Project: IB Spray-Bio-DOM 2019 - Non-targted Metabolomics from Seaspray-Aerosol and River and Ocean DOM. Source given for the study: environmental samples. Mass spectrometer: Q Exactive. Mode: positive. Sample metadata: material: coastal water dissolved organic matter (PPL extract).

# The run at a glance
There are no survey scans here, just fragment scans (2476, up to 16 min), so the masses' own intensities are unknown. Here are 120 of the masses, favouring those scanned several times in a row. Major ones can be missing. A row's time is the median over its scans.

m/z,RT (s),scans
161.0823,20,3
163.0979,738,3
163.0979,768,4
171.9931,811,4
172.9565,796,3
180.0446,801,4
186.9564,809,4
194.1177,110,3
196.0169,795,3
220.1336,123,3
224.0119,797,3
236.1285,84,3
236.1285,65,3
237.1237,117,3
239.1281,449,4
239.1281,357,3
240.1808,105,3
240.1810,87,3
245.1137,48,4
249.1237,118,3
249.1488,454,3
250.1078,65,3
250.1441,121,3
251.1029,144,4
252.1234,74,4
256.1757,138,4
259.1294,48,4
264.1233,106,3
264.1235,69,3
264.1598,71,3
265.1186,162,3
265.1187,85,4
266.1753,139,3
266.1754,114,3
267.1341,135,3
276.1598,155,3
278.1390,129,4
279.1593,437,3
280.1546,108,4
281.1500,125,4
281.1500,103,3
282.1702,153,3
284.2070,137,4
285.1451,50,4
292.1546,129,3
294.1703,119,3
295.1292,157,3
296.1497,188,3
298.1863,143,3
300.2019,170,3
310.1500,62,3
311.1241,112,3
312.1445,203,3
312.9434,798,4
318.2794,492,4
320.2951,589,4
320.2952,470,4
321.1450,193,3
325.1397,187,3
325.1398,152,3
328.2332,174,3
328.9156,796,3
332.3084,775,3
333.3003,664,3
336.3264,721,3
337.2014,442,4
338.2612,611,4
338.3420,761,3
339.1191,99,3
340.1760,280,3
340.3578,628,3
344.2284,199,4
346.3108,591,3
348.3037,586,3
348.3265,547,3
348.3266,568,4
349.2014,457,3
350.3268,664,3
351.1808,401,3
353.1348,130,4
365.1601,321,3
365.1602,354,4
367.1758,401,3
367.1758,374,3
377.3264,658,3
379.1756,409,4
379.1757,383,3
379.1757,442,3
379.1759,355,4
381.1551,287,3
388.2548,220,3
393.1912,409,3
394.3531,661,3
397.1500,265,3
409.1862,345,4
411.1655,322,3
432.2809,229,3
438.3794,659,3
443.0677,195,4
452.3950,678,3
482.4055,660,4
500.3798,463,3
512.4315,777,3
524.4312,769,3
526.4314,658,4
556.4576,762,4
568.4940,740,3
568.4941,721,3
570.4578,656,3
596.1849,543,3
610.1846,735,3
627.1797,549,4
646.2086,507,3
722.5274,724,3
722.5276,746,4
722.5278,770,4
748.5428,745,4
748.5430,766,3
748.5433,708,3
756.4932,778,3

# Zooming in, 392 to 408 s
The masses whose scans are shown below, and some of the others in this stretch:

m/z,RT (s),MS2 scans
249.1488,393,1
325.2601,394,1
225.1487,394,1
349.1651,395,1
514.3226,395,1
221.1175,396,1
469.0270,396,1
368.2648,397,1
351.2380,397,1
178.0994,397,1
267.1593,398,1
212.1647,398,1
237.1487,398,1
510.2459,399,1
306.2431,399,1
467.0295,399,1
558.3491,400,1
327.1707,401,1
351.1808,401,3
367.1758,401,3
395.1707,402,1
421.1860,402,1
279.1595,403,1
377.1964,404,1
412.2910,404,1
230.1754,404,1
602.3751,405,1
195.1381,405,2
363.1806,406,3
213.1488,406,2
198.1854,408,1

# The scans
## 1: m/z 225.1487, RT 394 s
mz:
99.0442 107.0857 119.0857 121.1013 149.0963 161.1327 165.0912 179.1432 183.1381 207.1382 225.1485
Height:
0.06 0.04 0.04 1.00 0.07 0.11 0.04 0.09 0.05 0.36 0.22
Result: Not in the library, but it fragments like 2-Methyl-3-methoxy-4-phenylbutyric acid (COC(Cc1ccccc1)C(C)C(=O)O) offset by +16.0313 = +CH4. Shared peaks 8, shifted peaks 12. So [M+H]+ of C13H20O3. The scaffold is a hypothesis.
Peak formulas, by exact mass:
  107.0857 C8H11+
  119.0857 C9H11+
  121.1013 C9H13+
  149.0963 C10H13O+
  161.1327 C12H17+
  165.0912 C10H13O2+
  179.1432 C12H19O+
  183.1381 C11H19O2+
  207.1382 C13H19O2+
  225.1485 C13H21O3+ precursor

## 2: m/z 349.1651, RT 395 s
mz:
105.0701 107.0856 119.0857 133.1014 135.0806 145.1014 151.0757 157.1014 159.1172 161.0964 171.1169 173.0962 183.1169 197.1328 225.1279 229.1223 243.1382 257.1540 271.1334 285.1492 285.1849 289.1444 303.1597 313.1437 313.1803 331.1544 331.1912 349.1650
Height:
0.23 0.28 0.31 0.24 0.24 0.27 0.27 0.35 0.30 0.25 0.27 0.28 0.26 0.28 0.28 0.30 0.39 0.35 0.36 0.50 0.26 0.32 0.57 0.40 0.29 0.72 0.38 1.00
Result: Likely formula C19H24O6 ([M+H]+, ion C19H25O6+). Estimated probability 0.87.
Peak formulas, by exact mass:
  105.0701 C8H9+
  107.0856 C8H11+
  119.0857 C9H11+
  133.1014 C10H13+
  135.0806 C9H11O+
  145.1014 C11H13+
  151.0757 C9H11O2+
  157.1014 C12H13+
  159.1172 C12H15+
  161.0964 C11H13O+
  171.1169 C13H15+
  173.0962 C12H13O+
  183.1169 C14H15+
  197.1328 C15H17+
  225.1279 C16H17O+
  229.1223 C15H17O2+
  243.1382 C16H19O2+
  257.1540 C17H21O2+
  271.1334 C17H19O3+
  285.1492 C18H21O3+
  289.1444 C17H21O4+
  303.1597 C18H23O4+
  313.1437 C19H21O4+
  331.1544 C19H23O5+
  349.1650 C19H25O6+ precursor

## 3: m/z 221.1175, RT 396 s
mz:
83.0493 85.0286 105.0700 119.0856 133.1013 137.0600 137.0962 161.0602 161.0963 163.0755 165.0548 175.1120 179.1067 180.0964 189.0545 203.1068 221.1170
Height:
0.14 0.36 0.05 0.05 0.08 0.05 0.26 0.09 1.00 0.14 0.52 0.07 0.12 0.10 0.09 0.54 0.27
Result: Composition C13H17O3+; not identified further. Estimated probability 1.00.
Peak formulas, by exact mass:
  83.0493 C5H7O+
  85.0286 C4H5O2+
  105.0700 C8H9+
  119.0856 C9H11+
  133.1013 C10H13+
  137.0600 C8H9O2+
  137.0962 C9H13O+
  161.0602 C10H9O2+
  161.0963 C11H13O+
  163.0755 C10H11O2+
  165.0548 C9H9O3+
  175.1120 C12H15O+
  179.1067 C11H15O2+
  203.1068 C13H15O2+
  221.1170 C13H17O3+ precursor

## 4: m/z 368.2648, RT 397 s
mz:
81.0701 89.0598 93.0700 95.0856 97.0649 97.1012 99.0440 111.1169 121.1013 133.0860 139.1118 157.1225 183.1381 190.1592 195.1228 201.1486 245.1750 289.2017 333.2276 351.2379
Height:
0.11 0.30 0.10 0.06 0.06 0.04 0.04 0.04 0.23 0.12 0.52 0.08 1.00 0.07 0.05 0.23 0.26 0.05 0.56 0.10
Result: Likely formula C17H34O7 ([M+NH4]+, ion C17H38NO7+). Estimated probability 1.00.
Peak formulas, by exact mass:
  81.0701 C6H9+
  89.0598 C4H9O2+
  93.0700 C7H9+
  95.0856 C7H11+
  97.0649 C6H9O+
  97.1012 C7H13+
  99.0440 C5H7O2+
  111.1169 C8H15+
  121.1013 C9H13+
  133.0860 C6H13O3+
  139.1118 C9H15O+
  157.1225 C9H17O2+
  183.1381 C11H19O2+
  190.1592 C13H20N+
  195.1228 C8H19O5+
  201.1486 C11H21O3+
  289.2017 C15H29O5+
  333.2276 C17H33O6+
  351.2379 C17H35O7+

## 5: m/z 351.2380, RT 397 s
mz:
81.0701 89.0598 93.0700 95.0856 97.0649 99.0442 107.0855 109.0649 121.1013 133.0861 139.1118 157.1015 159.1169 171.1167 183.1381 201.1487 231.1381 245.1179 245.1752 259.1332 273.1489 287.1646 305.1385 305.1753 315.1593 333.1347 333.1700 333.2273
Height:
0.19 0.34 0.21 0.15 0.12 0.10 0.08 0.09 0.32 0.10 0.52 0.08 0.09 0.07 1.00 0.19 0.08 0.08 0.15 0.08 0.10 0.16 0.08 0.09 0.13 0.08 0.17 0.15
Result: Comes out with scan 4, and the two masses fit one molecule, C17H34O7, as [M+NH4]+ there and [M+H]+ here. That would make the ion C17H35O7+.
Peak formulas, by exact mass:
  81.0701 C6H9+
  89.0598 C4H9O2+
  93.0700 C7H9+
  95.0856 C7H11+
  97.0649 C6H9O+
  99.0442 C5H7O2+
  107.0855 C8H11+
  109.0649 C7H9O+
  121.1013 C9H13+
  133.0861 C6H13O3+
  139.1118 C9H15O+
  157.1015 C12H13+
  159.1169 C12H15+
  171.1167 C13H15+
  183.1381 C11H19O2+
  201.1487 C11H21O3+
  245.1752 C13H25O4+
  333.2273 C17H33O6+

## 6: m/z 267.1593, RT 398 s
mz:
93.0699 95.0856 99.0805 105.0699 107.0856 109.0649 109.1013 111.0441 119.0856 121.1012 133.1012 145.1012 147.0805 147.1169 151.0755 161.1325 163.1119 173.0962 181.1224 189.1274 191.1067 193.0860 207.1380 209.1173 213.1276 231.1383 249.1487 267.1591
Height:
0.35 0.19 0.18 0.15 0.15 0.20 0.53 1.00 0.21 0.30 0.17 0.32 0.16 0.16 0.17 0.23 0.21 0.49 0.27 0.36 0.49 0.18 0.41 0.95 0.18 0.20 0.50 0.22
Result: Composition C15H23O4+; not identified further. Estimated probability 1.00.
Peak formulas, by exact mass:
  93.0699 C7H9+
  95.0856 C7H11+
  99.0805 C6H11O+
  105.0699 C8H9+
  107.0856 C8H11+
  109.0649 C7H9O+
  109.1013 C8H13+
  111.0441 C6H7O2+
  119.0856 C9H11+
  121.1012 C9H13+
  133.1012 C10H13+
  145.1012 C11H13+
  147.0805 C10H11O+
  147.1169 C11H15+
  151.0755 C9H11O2+
  161.1325 C12H17+
  163.1119 C11H15O+
  173.0962 C12H13O+
  181.1224 C11H17O2+
  189.1274 C13H17O+
  191.1067 C12H15O2+
  193.0860 C11H13O3+
  207.1380 C13H19O2+
  209.1173 C12H17O3+
  213.1276 C15H17O+
  231.1383 C15H19O2+
  249.1487 C15H21O3+
  267.1591 C15H23O4+ precursor

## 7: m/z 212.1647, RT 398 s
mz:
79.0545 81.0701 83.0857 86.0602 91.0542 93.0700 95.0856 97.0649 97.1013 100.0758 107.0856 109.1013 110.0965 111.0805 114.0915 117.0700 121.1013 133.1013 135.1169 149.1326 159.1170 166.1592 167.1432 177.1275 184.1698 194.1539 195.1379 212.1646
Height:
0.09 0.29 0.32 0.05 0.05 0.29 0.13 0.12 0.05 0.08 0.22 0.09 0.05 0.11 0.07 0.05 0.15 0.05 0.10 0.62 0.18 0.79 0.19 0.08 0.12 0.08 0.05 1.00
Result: Composition C12H22NO2+; not identified further. Estimated probability 1.00.
Peak formulas, by exact mass:
  79.0545 C6H7+
  81.0701 C6H9+
  83.0857 C6H11+
  86.0602 C4H8NO+
  91.0542 C7H7+
  93.0700 C7H9+
  95.0856 C7H11+
  97.0649 C6H9O+
  97.1013 C7H13+
  100.0758 C5H10NO+
  107.0856 C8H11+
  109.1013 C8H13+
  110.0965 C7H12N+
  111.0805 C7H11O+
  114.0915 C6H12NO+
  117.0700 C9H9+
  121.1013 C9H13+
  133.1013 C10H13+
  135.1169 C10H15+
  149.1326 C11H17+
  159.1170 C12H15+
  166.1592 C11H20N+
  167.1432 C11H19O+
  177.1275 C12H17O+
  184.1698 C11H22NO+
  194.1539 C12H20NO+
  195.1379 C12H19O2+
  212.1646 C12H22NO2+ precursor

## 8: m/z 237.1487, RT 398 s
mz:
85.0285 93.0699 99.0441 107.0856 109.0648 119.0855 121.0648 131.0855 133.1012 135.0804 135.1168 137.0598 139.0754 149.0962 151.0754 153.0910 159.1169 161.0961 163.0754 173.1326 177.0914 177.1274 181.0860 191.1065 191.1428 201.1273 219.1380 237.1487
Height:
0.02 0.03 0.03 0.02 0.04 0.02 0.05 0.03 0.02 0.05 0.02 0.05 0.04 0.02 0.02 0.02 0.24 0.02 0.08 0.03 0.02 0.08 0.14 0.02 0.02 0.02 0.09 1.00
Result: Likely formula C14H20O3 ([M+H]+, ion C14H21O3+). Estimated probability 0.90.
Peak formulas, by exact mass:
  85.0285 C4H5O2+
  93.0699 C7H9+
  99.0441 C5H7O2+
  107.0856 C8H11+
  109.0648 C7H9O+
  119.0855 C9H11+
  121.0648 C8H9O+
  131.0855 C10H11+
  133.1012 C10H13+
  135.0804 C9H11O+
  135.1168 C10H15+
  137.0598 C8H9O2+
  139.0754 C8H11O2+
  149.0962 C10H13O+
  151.0754 C9H11O2+
  153.0910 C9H13O2+
  159.1169 C12H15+
  161.0961 C11H13O+
  163.0754 C10H11O2+
  173.1326 C13H17+
  177.0914 C11H13O2+
  177.1274 C12H17O+
  181.0860 C10H13O3+
  191.1065 C12H15O2+
  191.1428 C13H19O+
  201.1273 C14H17O+
  219.1380 C14H19O2+
  237.1487 C14H21O3+ precursor

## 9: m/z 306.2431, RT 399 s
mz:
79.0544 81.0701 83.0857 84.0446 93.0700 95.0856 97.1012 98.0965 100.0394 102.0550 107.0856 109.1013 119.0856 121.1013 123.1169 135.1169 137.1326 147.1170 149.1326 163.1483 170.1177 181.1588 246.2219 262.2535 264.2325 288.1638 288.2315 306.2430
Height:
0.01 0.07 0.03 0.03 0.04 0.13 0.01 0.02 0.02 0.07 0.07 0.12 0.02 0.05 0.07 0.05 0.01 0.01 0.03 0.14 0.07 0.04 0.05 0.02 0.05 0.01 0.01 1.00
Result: Composition C19H32NO2+; not identified further. Estimated probability 0.99.
Peak formulas, by exact mass:
  79.0544 C6H7+
  81.0701 C6H9+
  83.0857 C6H11+
  84.0446 C4H6NO+
  93.0700 C7H9+
  95.0856 C7H11+
  97.1012 C7H13+
  98.0965 C6H12N+
  100.0394 C4H6NO2+
  102.0550 C4H8NO2+
  107.0856 C8H11+
  109.1013 C8H13+
  119.0856 C9H11+
  121.1013 C9H13+
  123.1169 C9H15+
  135.1169 C10H15+
  137.1326 C10H17+
  147.1170 C11H15+
  149.1326 C11H17+
  163.1483 C12H19+
  170.1177 C9H16NO2+
  181.1588 C12H21O+
  246.2219 C17H28N+
  262.2535 C18H32N+
  264.2325 C17H30NO+
  306.2430 C19H32NO2+ precursor

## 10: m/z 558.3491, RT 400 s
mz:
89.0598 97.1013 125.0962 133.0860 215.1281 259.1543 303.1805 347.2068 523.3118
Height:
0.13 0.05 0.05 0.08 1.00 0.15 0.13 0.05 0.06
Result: Likely formula C25H48O12 ([M+NH4]+, ion C25H52NO12+). Estimated probability 1.00.
Peak formulas, by exact mass:
  89.0598 C4H9O2+
  97.1013 C7H13+
  125.0962 C8H13O+
  133.0860 C6H13O3+
  215.1281 C11H19O4+
  259.1543 C13H23O5+
  303.1805 C15H27O6+
  523.3118 C25H47O11+
Ranked candidates for C25H48O12 [M+NH4]+:
  0.13 O=C(O)CCCCCCCC(=O)OCCOCCOCCOCCOCCOCCOCCOCCO (in silico)
  0.09 O=C(CCCCCCCC(=O)OCCOCCOCCOCCO)OCCOCCOCCOCCO (in silico)
  0.78 something else

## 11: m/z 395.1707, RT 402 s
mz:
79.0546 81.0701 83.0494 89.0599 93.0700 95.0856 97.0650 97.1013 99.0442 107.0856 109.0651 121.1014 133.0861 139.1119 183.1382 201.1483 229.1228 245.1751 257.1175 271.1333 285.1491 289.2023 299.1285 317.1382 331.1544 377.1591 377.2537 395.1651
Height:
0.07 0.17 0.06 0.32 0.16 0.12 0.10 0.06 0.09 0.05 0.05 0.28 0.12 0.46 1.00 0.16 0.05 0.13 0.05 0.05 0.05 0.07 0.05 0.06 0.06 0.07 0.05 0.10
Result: Likely formula C20H26O8 ([M+H]+, ion C20H27O8+). Estimated probability 0.95.
Peak formulas, by exact mass:
  79.0546 C6H7+
  81.0701 C6H9+
  83.0494 C5H7O+
  89.0599 C4H9O2+
  93.0700 C7H9+
  95.0856 C7H11+
  97.0650 C6H9O+
  97.1013 C7H13+
  99.0442 C5H7O2+
  107.0856 C8H11+
  109.0651 C7H9O+
  121.1014 C9H13+
  133.0861 C6H13O3+
  139.1119 C9H15O+
  183.1382 C11H19O2+
  201.1483 C11H21O3+
  229.1228 C15H17O2+
  257.1175 C16H17O3+
  271.1333 C17H19O3+
  285.1491 C18H21O3+
  299.1285 C18H19O4+
  317.1382 C18H21O5+
  331.1544 C19H23O5+
  377.1591 C20H25O7+

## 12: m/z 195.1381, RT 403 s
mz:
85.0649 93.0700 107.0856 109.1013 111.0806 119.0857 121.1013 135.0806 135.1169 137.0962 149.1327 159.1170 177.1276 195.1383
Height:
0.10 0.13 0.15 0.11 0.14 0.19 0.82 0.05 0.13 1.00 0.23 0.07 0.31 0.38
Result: Composition C12H19O2+; not identified further. Estimated probability 1.00.
Peak formulas, by exact mass:
  85.0649 C5H9O+
  93.0700 C7H9+
  107.0856 C8H11+
  109.1013 C8H13+
  111.0806 C7H11O+
  119.0857 C9H11+
  121.1013 C9H13+
  135.0806 C9H11O+
  135.1169 C10H15+
  137.0962 C9H13O+
  149.1327 C11H17+
  159.1170 C12H15+
  177.1276 C12H17O+
  195.1383 C12H19O2+ precursor

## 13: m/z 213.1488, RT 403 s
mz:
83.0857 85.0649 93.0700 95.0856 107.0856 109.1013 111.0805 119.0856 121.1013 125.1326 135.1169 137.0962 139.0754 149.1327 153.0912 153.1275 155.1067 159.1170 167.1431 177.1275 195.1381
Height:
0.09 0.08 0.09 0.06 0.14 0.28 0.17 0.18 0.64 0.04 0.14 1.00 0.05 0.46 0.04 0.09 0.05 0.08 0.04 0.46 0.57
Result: Level 3: related to the [M+H]+ ion of Loliolide, CC1(C)CC(O)CC2(C)OC(=O)C=C12, with +CH4 (+16.0313 Da). 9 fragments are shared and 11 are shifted. So [M+H]+ of C12H20O3. Treat the relationship as a lead only.
Peak formulas, by exact mass:
  93.0700 C7H9+
  95.0856 C7H11+
  107.0856 C8H11+
  109.1013 C8H13+
  111.0805 C7H11O+
  119.0856 C9H11+
  121.1013 C9H13+
  125.1326 C9H17+
  135.1169 C10H15+
  137.0962 C9H13O+
  139.0754 C8H11O2+
  149.1327 C11H17+
  153.0912 C9H13O2+
  153.1275 C10H17O+
  159.1170 C12H15+
  167.1431 C11H19O+
  177.1275 C12H17O+
  195.1381 C12H19O2+

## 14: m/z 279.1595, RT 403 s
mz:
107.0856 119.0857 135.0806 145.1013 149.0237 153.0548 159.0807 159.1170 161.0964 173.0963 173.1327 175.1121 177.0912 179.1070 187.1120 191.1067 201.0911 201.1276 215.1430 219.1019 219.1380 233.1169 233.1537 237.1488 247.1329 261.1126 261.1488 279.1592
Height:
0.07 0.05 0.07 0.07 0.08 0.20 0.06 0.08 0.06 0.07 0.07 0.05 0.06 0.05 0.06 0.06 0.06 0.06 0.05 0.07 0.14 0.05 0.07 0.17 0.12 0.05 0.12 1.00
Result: Composition C16H23O4+; not identified further. Estimated probability 1.00.
Peak formulas, by exact mass:
  107.0856 C8H11+
  119.0857 C9H11+
  135.0806 C9H11O+
  145.1013 C11H13+
  149.0237 C8H5O3+
  153.0548 C8H9O3+
  159.0807 C11H11O+
  159.1170 C12H15+
  161.0964 C11H13O+
  173.0963 C12H13O+
  173.1327 C13H17+
  175.1121 C12H15O+
  177.0912 C11H13O2+
  179.1070 C11H15O2+
  187.1120 C13H15O+
  191.1067 C12H15O2+
  201.0911 C13H13O2+
  201.1276 C14H17O+
  215.1430 C15H19O+
  219.1019 C13H15O3+
  219.1380 C14H19O2+
  233.1169 C14H17O3+
  233.1537 C15H21O2+
  237.1488 C14H21O3+
  247.1329 C15H19O3+
  261.1488 C16H21O3+
  279.1592 C16H23O4+ precursor

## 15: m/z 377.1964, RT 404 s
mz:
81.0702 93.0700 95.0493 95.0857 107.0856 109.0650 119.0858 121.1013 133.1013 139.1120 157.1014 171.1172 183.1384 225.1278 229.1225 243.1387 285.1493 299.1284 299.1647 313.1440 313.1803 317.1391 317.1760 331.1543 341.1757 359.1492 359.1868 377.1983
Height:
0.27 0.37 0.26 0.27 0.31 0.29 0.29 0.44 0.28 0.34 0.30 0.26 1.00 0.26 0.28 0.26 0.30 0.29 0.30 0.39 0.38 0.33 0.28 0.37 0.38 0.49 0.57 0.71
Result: Composition C21H29O6+; not identified further. Estimated probability 0.99.
Peak formulas, by exact mass:
  81.0702 C6H9+
  93.0700 C7H9+
  95.0493 C6H7O+
  95.0857 C7H11+
  107.0856 C8H11+
  109.0650 C7H9O+
  119.0858 C9H11+
  121.1013 C9H13+
  133.1013 C10H13+
  139.1120 C9H15O+
  157.1014 C12H13+
  171.1172 C13H15+
  183.1384 C11H19O2+
  225.1278 C16H17O+
  229.1225 C15H17O2+
  243.1387 C16H19O2+
  285.1493 C18H21O3+
  299.1284 C18H19O4+
  299.1647 C19H23O3+
  313.1440 C19H21O4+
  313.1803 C20H25O3+
  317.1391 C18H21O5+
  317.1760 C19H25O4+
  331.1543 C19H23O5+
  341.1757 C21H25O4+
  359.1868 C21H27O5+
  377.1983 C21H29O6+ precursor
Ranked candidates for C21H28O6 [M+H]+:
  0.10 picrasin B, COC1=C(C)C2CC(=O)OC3CC4C(C)CC(O)C(=O)C4(C)C(C1=O)C32C
  0.90 something else

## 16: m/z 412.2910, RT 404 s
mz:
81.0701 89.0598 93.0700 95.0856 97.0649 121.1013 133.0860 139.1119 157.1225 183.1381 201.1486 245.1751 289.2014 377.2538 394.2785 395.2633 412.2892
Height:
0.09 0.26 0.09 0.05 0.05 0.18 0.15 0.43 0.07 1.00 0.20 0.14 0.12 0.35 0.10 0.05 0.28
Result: Likely formula C19H38O8 ([M+NH4]+, ion C19H42NO8+). Estimated probability 0.99.
Peak formulas, by exact mass:
  81.0701 C6H9+
  89.0598 C4H9O2+
  93.0700 C7H9+
  95.0856 C7H11+
  97.0649 C6H9O+
  121.1013 C9H13+
  133.0860 C6H13O3+
  139.1119 C9H15O+
  157.1225 C9H17O2+
  183.1381 C11H19O2+
  201.1486 C11H21O3+
  377.2538 C19H37O7+
  395.2633 C19H39O8+
  412.2892 C19H42NO8+ precursor

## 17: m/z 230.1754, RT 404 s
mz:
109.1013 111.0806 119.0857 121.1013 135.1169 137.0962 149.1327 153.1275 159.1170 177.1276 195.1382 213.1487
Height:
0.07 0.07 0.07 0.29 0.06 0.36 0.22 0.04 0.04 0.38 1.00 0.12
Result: Elutes with scan 13, and together they fit one molecule, C12H20O3, as [M+H]+ there and [M+NH4]+ here. That would make the ion C12H24NO3+.
Peak formulas, by exact mass:
  109.1013 C8H13+
  111.0806 C7H11O+
  119.0857 C9H11+
  121.1013 C9H13+
  135.1169 C10H15+
  137.0962 C9H13O+
  149.1327 C11H17+
  153.1275 C10H17O+
  159.1170 C12H15+
  177.1276 C12H17O+
  195.1382 C12H19O2+
  213.1487 C12H21O3+

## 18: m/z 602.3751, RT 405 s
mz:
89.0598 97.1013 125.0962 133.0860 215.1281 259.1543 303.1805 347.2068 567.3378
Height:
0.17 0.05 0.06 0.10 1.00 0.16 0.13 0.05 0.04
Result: Likely formula C27H52O13 ([M+NH4]+, ion C27H56NO13+). Estimated probability 0.98.
Peak formulas, by exact mass:
  89.0598 C4H9O2+
  97.1013 C7H13+
  125.0962 C8H13O+
  133.0860 C6H13O3+
  215.1281 C11H19O4+
  259.1543 C13H23O5+
  303.1805 C15H27O6+
  567.3378 C27H51O12+
Ranked candidates for C27H52O13 [M+NH4]+:
  0.15 O=C(O)CCCCCCCC(=O)OCCOCCOCCOCCOCCOCCOCCOCCOCCO (in silico)
  0.07 O=C(CCCCCCCC(=O)OCCOCCOCCOCCOCCO)OCCOCCOCCOCCO (in silico)
  0.78 something else

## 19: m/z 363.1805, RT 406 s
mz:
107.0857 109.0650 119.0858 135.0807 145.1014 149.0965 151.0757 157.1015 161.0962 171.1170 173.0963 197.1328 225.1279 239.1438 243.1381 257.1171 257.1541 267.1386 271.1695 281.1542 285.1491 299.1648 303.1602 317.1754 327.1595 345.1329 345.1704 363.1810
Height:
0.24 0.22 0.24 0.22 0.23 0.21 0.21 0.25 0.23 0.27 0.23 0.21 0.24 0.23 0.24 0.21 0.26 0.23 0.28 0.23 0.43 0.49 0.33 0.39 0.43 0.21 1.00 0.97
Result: Likely formula C20H26O6 ([M+H]+, ion C20H27O6+). Estimated probability 0.92.
Peak formulas, by exact mass:
  107.0857 C8H11+
  109.0650 C7H9O+
  119.0858 C9H11+
  135.0807 C9H11O+
  145.1014 C11H13+
  149.0965 C10H13O+
  151.0757 C9H11O2+
  157.1015 C12H13+
  161.0962 C11H13O+
  171.1170 C13H15+
  173.0963 C12H13O+
  197.1328 C15H17+
  225.1279 C16H17O+
  239.1438 C17H19O+
  243.1381 C16H19O2+
  257.1171 C16H17O3+
  257.1541 C17H21O2+
  267.1386 C18H19O2+
  271.1695 C18H23O2+
  281.1542 C19H21O2+
  285.1491 C18H21O3+
  299.1648 C19H23O3+
  303.1602 C18H23O4+
  317.1754 C19H25O4+
  327.1595 C20H23O4+
  345.1704 C20H25O5+
  363.1810 C20H27O6+ precursor

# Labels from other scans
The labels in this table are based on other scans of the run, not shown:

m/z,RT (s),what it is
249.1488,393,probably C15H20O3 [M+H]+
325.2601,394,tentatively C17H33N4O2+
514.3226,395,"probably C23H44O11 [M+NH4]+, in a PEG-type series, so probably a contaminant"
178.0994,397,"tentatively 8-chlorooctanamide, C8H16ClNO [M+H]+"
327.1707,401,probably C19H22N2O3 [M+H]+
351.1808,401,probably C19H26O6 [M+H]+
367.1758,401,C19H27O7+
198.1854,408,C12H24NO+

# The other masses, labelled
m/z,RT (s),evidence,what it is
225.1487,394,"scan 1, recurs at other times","probably C13H20O3 [M+H]+ (perhaps background, or a peak's tail)"
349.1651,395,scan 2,probably C19H24O6 [M+H]+
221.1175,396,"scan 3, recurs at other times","C13H17O3+ (perhaps background, or a peak's tail)"
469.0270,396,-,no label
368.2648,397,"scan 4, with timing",probably [M+NH4]+ of the molecule that gives 351.2380 (C17H34O7)
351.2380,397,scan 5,probably C17H34O7 [M+H]+
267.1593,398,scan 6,C15H23O4+
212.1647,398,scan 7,C12H22NO2+
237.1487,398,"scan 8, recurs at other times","probably C14H20O3 [M+H]+ (perhaps background, or a peak's tail)"
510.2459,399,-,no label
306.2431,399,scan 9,C19H32NO2+
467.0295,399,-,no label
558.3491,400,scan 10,"probably C25H48O12 [M+NH4]+, in a PEG-type series, so probably a contaminant"
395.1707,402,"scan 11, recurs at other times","probably C20H26O8 [M+H]+ (perhaps background, or a peak's tail)"
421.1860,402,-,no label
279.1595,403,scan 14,C16H23O4+
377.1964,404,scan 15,C21H29O6+
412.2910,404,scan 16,"probably C19H38O8 [M+NH4]+, in a PEG-type series, so probably a contaminant"
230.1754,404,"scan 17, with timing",probably [M+NH4]+ of the molecule that gives 213.1488 (C12H20O3)
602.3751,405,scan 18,"probably C27H52O13 [M+NH4]+, in a PEG-type series, so probably a contaminant"
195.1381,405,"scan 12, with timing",probably [M+H-H2O]+ of the molecule that gives 213.1488 (C12H20O3)
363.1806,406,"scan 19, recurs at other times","probably C20H26O6 [M+H]+ (perhaps background, or a peak's tail)"
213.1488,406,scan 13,probably C12H20O3 [M+H]+

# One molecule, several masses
- At 397 s, 2 masses probably come from one molecule, C17H34O7: 351.2380 [M+H]+ and 368.2648 [M+NH4]+.
- At 406 s, 3 masses probably come from one molecule, C12H20O3: 213.1488 [M+H]+, 230.1754 [M+NH4]+ and 195.1381 [M+H-H2O]+.